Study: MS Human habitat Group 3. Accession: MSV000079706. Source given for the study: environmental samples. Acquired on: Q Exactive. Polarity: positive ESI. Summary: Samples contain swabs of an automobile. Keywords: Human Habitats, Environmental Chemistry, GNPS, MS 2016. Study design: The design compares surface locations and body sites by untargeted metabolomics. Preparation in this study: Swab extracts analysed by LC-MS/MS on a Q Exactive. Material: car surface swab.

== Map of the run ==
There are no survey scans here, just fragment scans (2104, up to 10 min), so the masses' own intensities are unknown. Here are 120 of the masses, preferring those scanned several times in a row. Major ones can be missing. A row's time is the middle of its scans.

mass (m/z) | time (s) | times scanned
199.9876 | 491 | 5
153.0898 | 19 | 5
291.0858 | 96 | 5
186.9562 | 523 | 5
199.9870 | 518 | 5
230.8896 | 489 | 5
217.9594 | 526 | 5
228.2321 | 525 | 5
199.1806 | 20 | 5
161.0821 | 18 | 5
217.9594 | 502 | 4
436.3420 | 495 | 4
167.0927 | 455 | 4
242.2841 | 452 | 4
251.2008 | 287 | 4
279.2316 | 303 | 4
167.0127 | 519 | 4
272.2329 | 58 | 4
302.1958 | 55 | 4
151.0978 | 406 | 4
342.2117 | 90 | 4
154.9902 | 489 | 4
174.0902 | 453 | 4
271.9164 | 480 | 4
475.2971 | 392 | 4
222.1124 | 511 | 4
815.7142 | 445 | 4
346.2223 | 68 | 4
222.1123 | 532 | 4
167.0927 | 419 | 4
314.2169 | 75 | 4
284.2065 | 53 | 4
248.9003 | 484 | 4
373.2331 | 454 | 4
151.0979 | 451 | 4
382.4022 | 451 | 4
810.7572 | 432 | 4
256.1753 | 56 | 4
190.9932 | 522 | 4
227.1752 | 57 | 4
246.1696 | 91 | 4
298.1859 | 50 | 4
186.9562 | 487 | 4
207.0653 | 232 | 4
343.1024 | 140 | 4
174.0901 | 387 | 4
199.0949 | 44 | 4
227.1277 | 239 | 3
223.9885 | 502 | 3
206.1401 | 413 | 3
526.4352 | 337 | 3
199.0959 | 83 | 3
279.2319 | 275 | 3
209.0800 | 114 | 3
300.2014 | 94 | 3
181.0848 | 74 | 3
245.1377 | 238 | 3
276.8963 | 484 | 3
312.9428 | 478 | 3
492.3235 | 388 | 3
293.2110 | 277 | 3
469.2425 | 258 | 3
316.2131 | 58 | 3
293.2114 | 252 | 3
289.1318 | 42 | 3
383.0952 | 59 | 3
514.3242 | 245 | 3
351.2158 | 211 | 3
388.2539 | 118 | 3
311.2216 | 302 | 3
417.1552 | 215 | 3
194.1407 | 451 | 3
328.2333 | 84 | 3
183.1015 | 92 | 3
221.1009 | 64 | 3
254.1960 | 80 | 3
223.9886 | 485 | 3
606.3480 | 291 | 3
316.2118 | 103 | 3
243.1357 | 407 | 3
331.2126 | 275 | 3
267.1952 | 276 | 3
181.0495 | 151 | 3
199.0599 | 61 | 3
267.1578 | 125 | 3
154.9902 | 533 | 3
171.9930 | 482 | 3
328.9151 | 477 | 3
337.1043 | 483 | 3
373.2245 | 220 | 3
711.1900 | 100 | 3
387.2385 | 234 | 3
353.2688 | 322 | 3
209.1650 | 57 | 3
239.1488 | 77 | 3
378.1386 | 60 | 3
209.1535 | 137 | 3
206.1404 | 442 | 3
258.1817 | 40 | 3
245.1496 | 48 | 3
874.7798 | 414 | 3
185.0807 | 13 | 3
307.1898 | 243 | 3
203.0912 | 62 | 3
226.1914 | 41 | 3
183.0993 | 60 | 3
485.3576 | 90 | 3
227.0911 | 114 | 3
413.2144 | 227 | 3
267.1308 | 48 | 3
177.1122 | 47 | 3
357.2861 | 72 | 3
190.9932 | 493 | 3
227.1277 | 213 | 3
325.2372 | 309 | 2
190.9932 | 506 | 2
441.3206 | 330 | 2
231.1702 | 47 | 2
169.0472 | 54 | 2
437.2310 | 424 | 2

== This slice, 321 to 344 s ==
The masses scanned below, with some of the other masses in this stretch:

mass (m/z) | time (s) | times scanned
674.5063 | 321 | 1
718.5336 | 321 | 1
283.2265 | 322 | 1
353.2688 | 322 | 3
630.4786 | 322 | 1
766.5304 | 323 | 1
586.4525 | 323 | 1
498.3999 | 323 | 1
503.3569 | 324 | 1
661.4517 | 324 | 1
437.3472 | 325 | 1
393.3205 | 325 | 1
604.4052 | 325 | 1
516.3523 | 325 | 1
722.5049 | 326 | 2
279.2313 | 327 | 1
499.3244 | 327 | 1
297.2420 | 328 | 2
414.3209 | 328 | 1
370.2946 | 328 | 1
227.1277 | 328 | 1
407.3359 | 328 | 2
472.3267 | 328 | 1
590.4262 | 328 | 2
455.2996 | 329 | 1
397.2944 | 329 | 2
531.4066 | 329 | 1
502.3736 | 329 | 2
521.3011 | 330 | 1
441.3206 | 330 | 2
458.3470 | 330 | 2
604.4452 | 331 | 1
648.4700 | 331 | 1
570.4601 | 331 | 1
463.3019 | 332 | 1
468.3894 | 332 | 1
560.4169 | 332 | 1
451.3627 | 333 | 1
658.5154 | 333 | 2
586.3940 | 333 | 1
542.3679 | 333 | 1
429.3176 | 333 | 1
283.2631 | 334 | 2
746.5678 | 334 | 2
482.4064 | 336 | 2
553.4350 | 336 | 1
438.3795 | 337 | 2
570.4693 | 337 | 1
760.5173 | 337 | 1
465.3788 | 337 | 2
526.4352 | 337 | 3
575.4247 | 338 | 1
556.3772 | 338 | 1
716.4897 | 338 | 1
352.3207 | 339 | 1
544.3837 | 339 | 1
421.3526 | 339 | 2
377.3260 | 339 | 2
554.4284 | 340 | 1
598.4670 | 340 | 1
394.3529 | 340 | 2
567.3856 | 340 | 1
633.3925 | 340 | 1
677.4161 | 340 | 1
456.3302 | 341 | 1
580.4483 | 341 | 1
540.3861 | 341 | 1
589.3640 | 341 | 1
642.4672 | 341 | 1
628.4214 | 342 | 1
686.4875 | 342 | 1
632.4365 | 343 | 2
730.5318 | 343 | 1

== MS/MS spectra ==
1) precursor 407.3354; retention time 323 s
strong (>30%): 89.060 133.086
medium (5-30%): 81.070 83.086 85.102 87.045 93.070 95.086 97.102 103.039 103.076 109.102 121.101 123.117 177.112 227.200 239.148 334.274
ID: [M+H]+ of C22H46O6; a weak lead is Laureth-5, CCCCCCCCCCCCOCCOCCOCCOCCOCCO or something close to it.
Peak assignments:
- m/z 81.070 C6H9+
- m/z 83.086 C6H11+
- m/z 85.102 C6H13+
- m/z 87.045 C4H7O2+
- m/z 93.070 C7H9+
- m/z 95.086 C7H11+
- m/z 97.102 C7H13+
- m/z 103.039 C4H7O3+
- m/z 103.076 C5H11O2+
- m/z 109.102 C8H13+
- m/z 121.101 C9H13+
- m/z 123.117 C9H15+
- m/z 239.148 C10H23O6+ (loss of C12H24)
Possible structures for C22H46O6 [M+H]+ (probability):
- Laureth-5, CCCCCCCCCCCCOCCOCCOCCOCCOCCO: 29%
- something else: 71%

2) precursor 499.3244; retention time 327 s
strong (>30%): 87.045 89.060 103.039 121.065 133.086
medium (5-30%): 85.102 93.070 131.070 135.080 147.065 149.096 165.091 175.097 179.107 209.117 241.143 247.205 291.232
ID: [M+H]+ of C27H46O8; best candidate, uncertain: CCCCCCCCCc1ccc(OCCOCCOCCOCCOCCOCC(=O)O)cc1.
Peak assignments:
- m/z 85.102 C6H13+
- m/z 87.045 C4H7O2+
- m/z 93.070 C7H9+
- m/z 103.039 C4H7O3+
- m/z 121.065 C8H9O+
- m/z 131.070 C6H11O3+
- m/z 135.080 C9H11O+
- m/z 147.065 C6H11O4+
- m/z 149.096 C10H13O+
- m/z 165.091 C10H13O2+
- m/z 175.097 C8H15O4+
- m/z 179.107 C11H15O2+
- m/z 209.117 C12H17O3+
- m/z 241.143 C13H21O4+
- m/z 247.205 C17H27O+
- m/z 291.232 C19H31O2+
Possible structures for C27H46O8 [M+H]+ (probability):
- CCCCCCCCCc1ccc(OCCOCCOCCOCCOCCOCC(=O)O)cc1: 57%
- something else: 43%

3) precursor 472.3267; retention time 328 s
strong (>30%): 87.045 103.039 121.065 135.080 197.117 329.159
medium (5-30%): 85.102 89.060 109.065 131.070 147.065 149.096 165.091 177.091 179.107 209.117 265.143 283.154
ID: [M+NH4]+ of C25H42O7; a weak lead is CCCCCCCCCc1ccc(OCCOCCOCCOCCOCC(=O)O)cc1 or something close to it.
Peak assignments:
- m/z 85.102 C6H13+
- m/z 87.045 C4H7O2+
- m/z 103.039 C4H7O3+
- m/z 109.065 C7H9O+
- m/z 121.065 C8H9O+
- m/z 131.070 C6H11O3+
- m/z 135.080 C9H11O+
- m/z 147.065 C6H11O4+
- m/z 149.096 C10H13O+
- m/z 165.091 C10H13O2+
- m/z 177.091 C11H13O2+
- m/z 179.107 C11H15O2+
- m/z 197.117 C11H17O3+
- m/z 209.117 C12H17O3+
- m/z 283.154 C15H23O5+ (loss of C10H23NO2)
- m/z 329.159 C16H25O7+ (loss of C9H21N)
Possible structures for C25H42O7 [M+NH4]+ (probability):
- CCCCCCCCCc1ccc(OCCOCCOCCOCCOCC(=O)O)cc1: 21%
- CCC(C)CCC(CC)c1ccc(OCCOCCOCCOCCOCC(=O)O)cc1: 9%
- CCCCCCC(C)(C)c1ccc(OCCOCCOCCOCCOCC(=O)O)cc1 (in silico): 5%
- something else: 65%

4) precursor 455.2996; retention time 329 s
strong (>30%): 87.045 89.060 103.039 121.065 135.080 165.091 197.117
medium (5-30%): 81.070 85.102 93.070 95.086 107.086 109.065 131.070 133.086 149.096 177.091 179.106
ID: Comes out with scan 3, and together they fit one molecule, C25H42O7, as [M+NH4]+ there and [M+H]+ here. The ion is then C25H43O7+.
Peak assignments:
- m/z 81.070 C6H9+
- m/z 85.102 C6H13+
- m/z 87.045 C4H7O2+
- m/z 93.070 C7H9+
- m/z 95.086 C7H11+
- m/z 103.039 C4H7O3+
- m/z 107.086 C8H11+
- m/z 109.065 C7H9O+
- m/z 121.065 C8H9O+
- m/z 131.070 C6H11O3+
- m/z 135.080 C9H11O+
- m/z 149.096 C10H13O+
- m/z 165.091 C10H13O2+
- m/z 177.091 C11H13O2+
- m/z 179.106 C11H15O2+
- m/z 197.117 C11H17O3+
Possible structures for C25H42O7 [M+H]+ (probability):
- CCCCCCCCCc1ccc(OCCOCCOCCOCCOCC(=O)O)cc1: 43%
- CCC(C)CCC(CC)c1ccc(OCCOCCOCCOCCOCC(=O)O)cc1: 7%
- something else: 50%

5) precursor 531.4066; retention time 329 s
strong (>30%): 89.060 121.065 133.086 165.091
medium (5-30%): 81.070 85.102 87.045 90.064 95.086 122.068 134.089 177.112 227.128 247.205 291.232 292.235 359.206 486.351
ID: Mass differences fit C2H7N to 486.351. Small ions: 121.065 C8H9O+, 95.086 C7H11+, 89.060 C4H9O2+, 87.045 C4H7O2+, 85.102 C6H13+, 81.070 C6H9+.

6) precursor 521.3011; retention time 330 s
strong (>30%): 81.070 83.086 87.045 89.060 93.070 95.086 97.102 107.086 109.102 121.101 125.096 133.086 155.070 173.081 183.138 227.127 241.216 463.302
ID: Small ions: 125.096 C8H13O+, 121.101 C9H13+, 109.102 C8H13+, 107.086 C8H11+, 97.102 C7H13+, 95.086 C7H11+, 93.070 C7H9+, 89.060 C4H9O2+, 87.045 C4H7O2+, 83.086 C6H11+, 81.070 C6H9+. Candidate ion formulas, none certain: C29H46O6P+ 0.36.

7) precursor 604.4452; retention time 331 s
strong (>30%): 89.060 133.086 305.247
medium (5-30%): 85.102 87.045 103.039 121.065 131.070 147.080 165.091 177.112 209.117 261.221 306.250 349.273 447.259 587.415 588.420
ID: Likely formula C32H58O9 ([M+NH4]+, ion C32H62NO9+). Likely class: Phenol ethers.
Peak assignments:
- m/z 85.102 C6H13+
- m/z 87.045 C4H7O2+
- m/z 103.039 C4H7O3+
- m/z 121.065 C8H9O+
- m/z 131.070 C6H11O3+
- m/z 147.080 C10H11O+
- m/z 165.091 C10H13O2+
- m/z 209.117 C12H17O3+
- m/z 261.221 C18H29O+
- m/z 305.247 C20H33O2+
- m/z 447.259 C22H39O9+ (loss of C10H23N)
- m/z 587.415 C32H59O9+ (loss of NH3)
Possible structures for C32H58O9 [M+NH4]+ (probability):
- CCCCCCCCCCc1ccc(OCCOCCOCCOCCOCCOCCOCCOCCO)cc1 (in silico): 14%
- something else: 86%

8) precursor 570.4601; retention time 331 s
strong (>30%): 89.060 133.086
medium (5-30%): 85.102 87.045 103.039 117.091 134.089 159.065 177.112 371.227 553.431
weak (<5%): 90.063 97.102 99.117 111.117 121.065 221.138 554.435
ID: Likely formula C29H60O9 ([M+NH4]+, ion C29H64NO9+).
Peak assignments:
- m/z 85.102 C6H13+
- m/z 87.045 C4H7O2+
- m/z 89.060 C4H9O2+
- m/z 99.117 C7H15+
- m/z 103.039 C4H7O3+
- m/z 117.091 C6H13O2+
- m/z 121.065 C8H9O+
- m/z 159.065 C7H11O4+
- m/z 177.112 C8H17O4+
- m/z 221.138 C10H21O5+
- m/z 371.227 C16H35O9+ (loss of C13H29N)
- m/z 553.431 C29H61O9+ (loss of NH3)

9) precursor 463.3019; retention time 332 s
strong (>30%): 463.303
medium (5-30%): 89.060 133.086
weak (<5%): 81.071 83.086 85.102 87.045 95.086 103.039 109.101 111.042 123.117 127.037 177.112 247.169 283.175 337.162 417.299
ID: Comes out with scan 2, and together they fit one molecule, C27H46O8, as [M+H]+ there and [M+H-2H2O]+ here. From this scan alone: Likely formula C25H44O6 ([M+Na]+, ion C25H44NaO6+). Another ion of the same compound would help confirm this.
Peak assignments:
- m/z 81.071 C6H9+
- m/z 83.086 C6H11+
- m/z 85.102 C6H13+
- m/z 87.045 C4H7O2+
- m/z 95.086 C7H11+
- m/z 103.039 C4H7O3+
- m/z 109.101 C8H13+
- m/z 111.042 C4H8NaO2+
- m/z 123.117 C9H15+
- m/z 127.037 C4H8NaO3+
- m/z 247.169 C16H23O2+
- m/z 337.162 C16H26NaO6+ (loss of C9H18)
- m/z 417.299 C24H42NaO4+ (loss of CH2O2)
- m/z 463.303 C25H44NaO6+ precursor

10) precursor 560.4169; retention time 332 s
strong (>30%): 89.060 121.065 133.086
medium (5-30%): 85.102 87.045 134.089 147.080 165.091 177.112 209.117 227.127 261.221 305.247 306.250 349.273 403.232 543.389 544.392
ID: Likely formula C30H54O8 ([M+NH4]+, ion C30H58NO8+).
Peak assignments:
- m/z 85.102 C6H13+
- m/z 87.045 C4H7O2+
- m/z 121.065 C8H9O+
- m/z 147.080 C10H11O+
- m/z 165.091 C10H13O2+
- m/z 209.117 C12H17O3+
- m/z 227.127 C12H19O4+
- m/z 261.221 C18H29O+
- m/z 305.247 C20H33O2+
- m/z 403.232 C20H35O8+ (loss of C10H23N)
- m/z 543.389 C30H55O8+ (loss of NH3)

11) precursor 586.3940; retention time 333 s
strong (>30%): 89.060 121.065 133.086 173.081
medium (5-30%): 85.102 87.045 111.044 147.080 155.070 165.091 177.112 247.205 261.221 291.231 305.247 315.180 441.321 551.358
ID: Tentative composition C31H56NO9+. Another ion of the same compound would help confirm this.
Peak assignments:
- m/z 85.102 C6H13+
- m/z 87.045 C4H7O2+
- m/z 111.044 C6H7O2+
- m/z 121.065 C8H9O+
- m/z 147.080 C10H11O+
- m/z 155.070 C8H11O3+
- m/z 165.091 C10H13O2+
- m/z 173.081 C8H13O4+
- m/z 247.205 C17H27O+
- m/z 261.221 C18H29O+
- m/z 291.231 C19H31O2+
- m/z 305.247 C20H33O2+
- m/z 315.180 C16H27O6+
- m/z 441.321 C25H45O6+ (loss of C6H11NO3)
- m/z 551.358 C31H51O8+ (loss of H2O + NH3)

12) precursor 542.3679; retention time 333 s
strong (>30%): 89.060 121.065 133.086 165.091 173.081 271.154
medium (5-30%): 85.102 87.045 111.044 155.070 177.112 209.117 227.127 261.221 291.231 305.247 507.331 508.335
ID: Tentative composition C29H52NO8+. Another ion of the same compound would help confirm this.
Peak assignments:
- m/z 85.102 C6H13+
- m/z 87.045 C4H7O2+
- m/z 111.044 C6H7O2+
- m/z 121.065 C8H9O+
- m/z 155.070 C8H11O3+
- m/z 165.091 C10H13O2+
- m/z 173.081 C8H13O4+
- m/z 209.117 C12H17O3+
- m/z 227.127 C12H19O4+
- m/z 261.221 C18H29O+
- m/z 271.154 C14H23O5+
- m/z 291.231 C19H31O2+
- m/z 305.247 C20H33O2+
- m/z 507.331 C29H47O7+ (loss of H2O + NH3)

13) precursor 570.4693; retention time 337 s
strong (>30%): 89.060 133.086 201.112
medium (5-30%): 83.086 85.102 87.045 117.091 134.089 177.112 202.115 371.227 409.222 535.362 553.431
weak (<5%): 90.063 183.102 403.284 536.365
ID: Small ions: 117.091 C6H13O2+, 89.060 C4H9O2+, 87.045 C4H7O2+, 85.102 C6H13+, 83.086 C6H11+.

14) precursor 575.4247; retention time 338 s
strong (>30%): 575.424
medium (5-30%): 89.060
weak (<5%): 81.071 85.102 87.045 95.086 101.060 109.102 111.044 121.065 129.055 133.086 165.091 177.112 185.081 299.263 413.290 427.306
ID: Small ions: 129.055 C6H9O3+, 111.044 C6H7O2+, 109.102 C8H13+, 101.060 C5H9O2+, 95.086 C7H11+, 89.060 C4H9O2+, 87.045 C4H7O2+, 85.102 C6H13+, 81.071 C6H9+.

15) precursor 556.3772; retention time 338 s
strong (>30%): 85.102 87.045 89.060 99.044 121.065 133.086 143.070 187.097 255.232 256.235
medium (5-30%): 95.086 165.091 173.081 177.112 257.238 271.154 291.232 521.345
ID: Small ions: 121.065 C8H9O+, 99.044 C5H7O2+, 95.086 C7H11+, 89.060 C4H9O2+, 87.045 C4H7O2+, 85.102 C6H13+.

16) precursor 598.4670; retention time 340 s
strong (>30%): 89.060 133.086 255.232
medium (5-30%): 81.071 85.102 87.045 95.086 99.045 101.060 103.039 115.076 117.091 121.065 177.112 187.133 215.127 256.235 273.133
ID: Candidate ion formulas, none certain: C34H64NO7+ 0.81. If C34H64NO7+: peaks explained: 273.133 C13H21O6+, 255.232 C16H31O2+, 215.127 C11H19O4+, 187.133 C10H19O3+, 121.065 C8H9O+, 117.091 C6H13O2+, 115.076 C6H11O2+, 103.039 C4H7O3+, 101.060 C5H9O2+, 99.045 C5H7O2+, 95.086 C7H11+, 87.045 C4H7O2+, 85.102 C6H13+, 81.071 C6H9+.

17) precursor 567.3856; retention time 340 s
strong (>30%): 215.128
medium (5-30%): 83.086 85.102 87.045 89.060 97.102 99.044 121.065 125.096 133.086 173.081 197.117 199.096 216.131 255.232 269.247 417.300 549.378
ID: Tentative composition C32H55O8+. Another ion of the same compound would help confirm this.
Peak assignments:
- m/z 83.086 C6H11+
- m/z 85.102 C6H13+
- m/z 87.045 C4H7O2+
- m/z 97.102 C7H13+
- m/z 99.044 C5H7O2+
- m/z 121.065 C8H9O+
- m/z 125.096 C8H13O+
- m/z 173.081 C8H13O4+
- m/z 197.117 C11H17O3+
- m/z 199.096 C10H15O4+
- m/z 215.128 C11H19O4+
- m/z 255.232 C16H31O2+
- m/z 269.247 C17H33O2+
- m/z 417.300 C26H41O4+ (loss of C6H14O4)
- m/z 549.378 C32H53O7+ (loss of H2O)

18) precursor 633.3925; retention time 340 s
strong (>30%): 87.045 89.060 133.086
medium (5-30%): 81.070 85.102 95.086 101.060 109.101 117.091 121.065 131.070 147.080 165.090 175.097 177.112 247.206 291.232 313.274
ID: Small ions: 117.091 C6H13O2+, 109.101 C8H13+, 101.060 C5H9O2+, 95.086 C7H11+, 89.060 C4H9O2+, 87.045 C4H7O2+, 85.102 C6H13+, 81.070 C6H9+.

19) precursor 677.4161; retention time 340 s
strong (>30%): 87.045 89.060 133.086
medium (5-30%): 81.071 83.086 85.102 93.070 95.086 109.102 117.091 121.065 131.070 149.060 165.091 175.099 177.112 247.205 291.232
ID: Small ions: 121.065 C8H9O+, 117.091 C6H13O2+, 109.102 C8H13+, 95.086 C7H11+, 93.070 C7H9+, 89.060 C4H9O2+, 87.045 C4H7O2+, 85.102 C6H13+, 83.086 C6H11+, 81.071 C6H9+.

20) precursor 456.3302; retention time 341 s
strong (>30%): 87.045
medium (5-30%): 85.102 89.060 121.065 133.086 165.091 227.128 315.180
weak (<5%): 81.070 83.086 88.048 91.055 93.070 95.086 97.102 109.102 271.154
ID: Small ions: 121.065 C8H9O+, 89.060 C4H9O2+, 87.045 C4H7O2+, 85.102 C6H13+. Candidate ion formulas, none certain: C25H46NO6+ 0.39.

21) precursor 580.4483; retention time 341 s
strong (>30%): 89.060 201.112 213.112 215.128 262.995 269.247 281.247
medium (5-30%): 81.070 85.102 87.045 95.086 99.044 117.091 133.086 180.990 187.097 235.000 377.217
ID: Small ions: 117.091 C6H13O2+, 99.044 C5H7O2+, 95.086 C7H11+, 89.060 C4H9O2+, 87.045 C4H7O2+, 85.102 C6H13+, 81.070 C6H9+.

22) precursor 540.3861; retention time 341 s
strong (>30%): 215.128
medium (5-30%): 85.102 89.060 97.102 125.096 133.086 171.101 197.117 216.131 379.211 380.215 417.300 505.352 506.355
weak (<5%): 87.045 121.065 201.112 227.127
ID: Mass differences fit H2O + NH3 to 505.352. Small ions: 97.102 C7H13+, 89.060 C4H9O2+, 85.102 C6H13+.

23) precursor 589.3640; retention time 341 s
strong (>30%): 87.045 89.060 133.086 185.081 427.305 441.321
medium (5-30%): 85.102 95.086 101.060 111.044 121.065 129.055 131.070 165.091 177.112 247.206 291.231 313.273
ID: Small ions: 121.065 C8H9O+, 111.044 C6H7O2+, 101.060 C5H9O2+, 95.086 C7H11+, 89.060 C4H9O2+, 87.045 C4H7O2+, 85.102 C6H13+.

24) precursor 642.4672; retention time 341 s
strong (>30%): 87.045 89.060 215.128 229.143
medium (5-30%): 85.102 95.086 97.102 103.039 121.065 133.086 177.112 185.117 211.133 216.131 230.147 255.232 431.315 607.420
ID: Small ions: 121.065 C8H9O+, 103.039 C4H7O3+, 97.102 C7H13+, 95.086 C7H11+, 89.060 C4H9O2+, 87.045 C4H7O2+, 85.102 C6H13+.

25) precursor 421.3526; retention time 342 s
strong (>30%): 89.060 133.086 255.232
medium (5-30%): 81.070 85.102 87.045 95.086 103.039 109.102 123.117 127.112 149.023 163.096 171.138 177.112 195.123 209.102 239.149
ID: Likely formula C23H48O6 ([M+H]+, ion C23H49O6+). A better scan would help confirm this.
Peak assignments:
- m/z 81.070 C6H9+
- m/z 85.102 C6H13+
- m/z 87.045 C4H7O2+
- m/z 95.086 C7H11+
- m/z 103.039 C4H7O3+
- m/z 109.102 C8H13+
- m/z 123.117 C9H15+
- m/z 127.112 C8H15O+
- m/z 163.096 C7H15O4+
- m/z 171.138 C10H19O2+
- m/z 195.123 C8H19O5+
- m/z 209.102 C8H17O6+
- m/z 239.149 C10H23O6+ (loss of C13H26)
Possible structures for C23H48O6 [M+H]+ (probability):
- 2-[2-[2-[2-(2-tridecoxyethoxy)ethoxy]ethoxy]ethoxy]ethanol, CCCCCCCCCCCCCOCCOCCOCCOCCOCCO: 25%
- something else: 75%

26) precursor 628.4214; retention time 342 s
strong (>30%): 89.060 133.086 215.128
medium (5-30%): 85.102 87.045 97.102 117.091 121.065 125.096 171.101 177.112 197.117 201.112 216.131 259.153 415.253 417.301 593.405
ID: Small ions: 117.091 C6H13O2+, 97.102 C7H13+, 89.060 C4H9O2+, 87.045 C4H7O2+, 85.102 C6H13+.

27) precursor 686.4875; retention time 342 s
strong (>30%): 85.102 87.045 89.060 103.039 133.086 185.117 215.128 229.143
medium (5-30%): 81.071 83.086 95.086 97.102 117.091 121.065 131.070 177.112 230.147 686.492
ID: Small ions: 117.091 C6H13O2+, 103.039 C4H7O3+, 97.102 C7H13+, 95.086 C7H11+, 89.060 C4H9O2+, 87.045 C4H7O2+, 85.102 C6H13+, 83.086 C6H11+, 81.071 C6H9+.

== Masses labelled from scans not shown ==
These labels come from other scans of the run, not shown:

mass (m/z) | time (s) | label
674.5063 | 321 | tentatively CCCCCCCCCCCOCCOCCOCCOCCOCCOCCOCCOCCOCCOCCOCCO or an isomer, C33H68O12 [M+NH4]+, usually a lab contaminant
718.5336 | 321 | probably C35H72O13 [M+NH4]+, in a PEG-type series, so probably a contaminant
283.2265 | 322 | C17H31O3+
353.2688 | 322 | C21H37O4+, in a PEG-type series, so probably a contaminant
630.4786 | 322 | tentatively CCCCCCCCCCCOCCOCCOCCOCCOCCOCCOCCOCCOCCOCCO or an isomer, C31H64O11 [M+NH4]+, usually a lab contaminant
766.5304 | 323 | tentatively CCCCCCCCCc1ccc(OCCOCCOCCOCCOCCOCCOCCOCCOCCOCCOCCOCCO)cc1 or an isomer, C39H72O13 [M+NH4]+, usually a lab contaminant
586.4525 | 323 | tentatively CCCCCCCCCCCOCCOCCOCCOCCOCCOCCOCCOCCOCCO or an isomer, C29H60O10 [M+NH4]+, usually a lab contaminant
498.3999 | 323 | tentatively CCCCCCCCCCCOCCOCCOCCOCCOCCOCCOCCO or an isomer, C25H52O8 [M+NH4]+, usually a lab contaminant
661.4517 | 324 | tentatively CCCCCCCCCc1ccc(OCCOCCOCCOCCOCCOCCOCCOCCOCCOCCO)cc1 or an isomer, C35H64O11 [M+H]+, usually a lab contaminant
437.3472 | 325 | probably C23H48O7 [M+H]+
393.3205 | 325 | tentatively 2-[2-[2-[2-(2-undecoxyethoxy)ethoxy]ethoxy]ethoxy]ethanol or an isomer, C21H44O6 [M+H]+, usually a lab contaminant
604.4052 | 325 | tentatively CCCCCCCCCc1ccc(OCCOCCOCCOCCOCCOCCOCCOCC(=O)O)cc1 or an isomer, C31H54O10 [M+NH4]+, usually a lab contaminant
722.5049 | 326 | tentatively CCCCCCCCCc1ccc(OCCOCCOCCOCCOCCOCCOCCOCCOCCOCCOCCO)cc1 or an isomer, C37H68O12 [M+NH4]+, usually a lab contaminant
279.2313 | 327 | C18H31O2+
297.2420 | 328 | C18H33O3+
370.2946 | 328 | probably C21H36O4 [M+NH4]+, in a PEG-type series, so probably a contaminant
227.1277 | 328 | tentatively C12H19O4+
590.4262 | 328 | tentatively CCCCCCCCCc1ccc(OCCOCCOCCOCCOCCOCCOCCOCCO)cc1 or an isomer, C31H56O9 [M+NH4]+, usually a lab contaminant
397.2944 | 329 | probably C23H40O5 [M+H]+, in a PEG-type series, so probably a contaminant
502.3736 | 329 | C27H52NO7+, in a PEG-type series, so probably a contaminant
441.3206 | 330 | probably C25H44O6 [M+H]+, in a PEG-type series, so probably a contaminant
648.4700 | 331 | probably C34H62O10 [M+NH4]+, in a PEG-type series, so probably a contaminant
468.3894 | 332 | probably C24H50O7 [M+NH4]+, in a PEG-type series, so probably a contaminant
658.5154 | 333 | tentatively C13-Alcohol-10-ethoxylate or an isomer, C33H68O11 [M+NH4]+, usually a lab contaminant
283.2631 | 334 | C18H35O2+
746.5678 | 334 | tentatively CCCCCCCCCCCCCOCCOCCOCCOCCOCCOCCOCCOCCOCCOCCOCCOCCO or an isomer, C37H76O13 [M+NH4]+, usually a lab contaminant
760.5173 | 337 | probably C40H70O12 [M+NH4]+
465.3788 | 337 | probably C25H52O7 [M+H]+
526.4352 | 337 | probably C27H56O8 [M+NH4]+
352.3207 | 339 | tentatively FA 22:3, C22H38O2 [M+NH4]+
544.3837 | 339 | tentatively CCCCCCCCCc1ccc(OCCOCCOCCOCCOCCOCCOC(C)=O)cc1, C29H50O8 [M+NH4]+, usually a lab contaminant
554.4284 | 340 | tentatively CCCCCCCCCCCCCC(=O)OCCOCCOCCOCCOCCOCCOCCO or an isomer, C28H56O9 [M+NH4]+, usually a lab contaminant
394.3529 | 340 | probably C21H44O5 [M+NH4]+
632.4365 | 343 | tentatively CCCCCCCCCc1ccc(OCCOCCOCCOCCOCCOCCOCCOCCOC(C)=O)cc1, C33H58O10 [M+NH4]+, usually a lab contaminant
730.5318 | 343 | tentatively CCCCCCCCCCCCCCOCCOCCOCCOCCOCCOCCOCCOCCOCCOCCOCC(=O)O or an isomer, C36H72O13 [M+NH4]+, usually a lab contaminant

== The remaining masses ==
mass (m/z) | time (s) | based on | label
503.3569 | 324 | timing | probably [M+Na]+ of the molecule that gives 498.3999 (tentatively CCCCCCCCCCCOCCOCCOCCOCCOCCOCCOCCO or an isomer), usually a lab contaminant
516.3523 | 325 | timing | probably [M+NH4]+ of the molecule that gives 499.3244 (tentatively CCCCCCCCCc1ccc(OCCOCCOCCOCCOCCOCC(=O)O)cc1), usually a lab contaminant
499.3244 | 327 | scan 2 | tentatively CCCCCCCCCc1ccc(OCCOCCOCCOCCOCCOCC(=O)O)cc1, C27H46O8 [M+H]+, usually a lab contaminant
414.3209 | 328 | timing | probably [M+NH4]+ of the molecule that gives 397.2944 (C23H40O5), in a PEG-type series, so probably a contaminant
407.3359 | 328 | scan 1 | tentatively Laureth-5 or an isomer, C22H46O6 [M+H]+, usually a lab contaminant
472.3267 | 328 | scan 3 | tentatively CCCCCCCCCc1ccc(OCCOCCOCCOCCOCC(=O)O)cc1 or an isomer, C25H42O7 [M+NH4]+, usually a lab contaminant
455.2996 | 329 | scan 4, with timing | probably [M+H]+ of the molecule that gives 472.3267 (tentatively CCCCCCCCCc1ccc(OCCOCCOCCOCCOCC(=O)O)cc1 or an isomer), usually a lab contaminant
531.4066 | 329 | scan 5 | no label
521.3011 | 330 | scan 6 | no label
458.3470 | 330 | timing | probably [M+NH4]+ of the molecule that gives 441.3206 (C25H44O6), in a PEG-type series, so probably a contaminant
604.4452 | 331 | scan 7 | probably C32H58O9 [M+NH4]+, in a PEG-type series, so probably a contaminant
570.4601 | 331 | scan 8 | probably C29H60O9 [M+NH4]+
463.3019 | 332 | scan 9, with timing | probably C25H44O6 [M+Na]+, though it may just be [M+H-2H2O]+ of the molecule that gives 499.3244 (tentatively CCCCCCCCCc1ccc(OCCOCCOCCOCCOCCOCC(=O)O)cc1), usually a lab contaminant
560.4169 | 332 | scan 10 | probably C30H54O8 [M+NH4]+, in a PEG-type series, so probably a contaminant
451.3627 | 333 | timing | probably [M+H]+ of the molecule that gives 468.3894 (C24H50O7), in a PEG-type series, so probably a contaminant
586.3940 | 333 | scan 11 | tentatively C31H56NO9+
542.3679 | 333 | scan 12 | tentatively C29H52NO8+
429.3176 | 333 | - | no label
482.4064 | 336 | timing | probably [M+NH4]+ of the molecule that gives 465.3788 (C25H52O7)
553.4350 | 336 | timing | probably [M+H]+ of the molecule that gives 570.4601 (C29H60O9)
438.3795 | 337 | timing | probably [M+NH4]+ of the molecule that gives 421.3526 (C23H48O6)
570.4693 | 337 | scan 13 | no label
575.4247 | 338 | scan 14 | no label
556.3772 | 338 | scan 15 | no label
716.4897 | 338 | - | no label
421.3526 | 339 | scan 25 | probably C23H48O6 [M+H]+
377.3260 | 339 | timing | probably [M+H]+ of the molecule that gives 394.3529 (C21H44O5)
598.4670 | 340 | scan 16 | no label
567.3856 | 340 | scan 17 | tentatively C32H55O8+
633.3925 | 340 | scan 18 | no label
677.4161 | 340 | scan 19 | no label
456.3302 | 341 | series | probably an ethoxylated polymer, in a series with steps of C2H4O
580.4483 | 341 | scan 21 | no label
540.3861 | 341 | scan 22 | no label
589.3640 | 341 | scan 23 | no label
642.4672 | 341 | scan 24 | no label
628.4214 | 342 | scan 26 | no label
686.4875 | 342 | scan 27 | no label

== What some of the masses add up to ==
- At 323 s, 2 masses probably come from one molecule, tentatively CCCCCCCCCCCOCCOCCOCCOCCOCCOCCOCCO or an isomer (C25H52O8), usually a lab contaminant: 498.3999 [M+NH4]+ and 503.3569 [M+Na]+.
- At 327 s, 2 masses probably come from one molecule, tentatively CCCCCCCCCc1ccc(OCCOCCOCCOCCOCCOCC(=O)O)cc1 (C27H46O8), usually a lab contaminant: 499.3244 [M+H]+ and 516.3523 [M+NH4]+.
- At 328 s, 2 masses probably come from one molecule, tentatively CCCCCCCCCc1ccc(OCCOCCOCCOCCOCC(=O)O)cc1 or an isomer (C25H42O7), usually a lab contaminant: 472.3267 [M+NH4]+ and 455.2996 [M+H]+.
- At 329 s, 2 masses probably come from one molecule, C23H40O5, in a PEG-type series, so probably a contaminant: 397.2944 [M+H]+ and 414.3209 [M+NH4]+.
- At 330 s, 2 masses probably come from one molecule, C25H44O6, in a PEG-type series, so probably a contaminant: 441.3206 [M+H]+ and 458.3470 [M+NH4]+.
- At 331 s, 2 masses probably come from one molecule, C29H60O9: 570.4601 [M+NH4]+ and 553.4350 [M+H]+.
- At 332 s, 2 masses probably come from one molecule, C24H50O7, in a PEG-type series, so probably a contaminant: 468.3894 [M+NH4]+ and 451.3627 [M+H]+.
- At 337 s, 2 masses probably come from one molecule, C25H52O7: 465.3788 [M+H]+ and 482.4064 [M+NH4]+.
- At 339 s, 2 masses probably come from one molecule, C23H48O6: 421.3526 [M+H]+ and 438.3795 [M+NH4]+.
- At 340 s, 2 masses probably come from one molecule, C21H44O5: 394.3529 [M+NH4]+ and 377.3260 [M+H]+.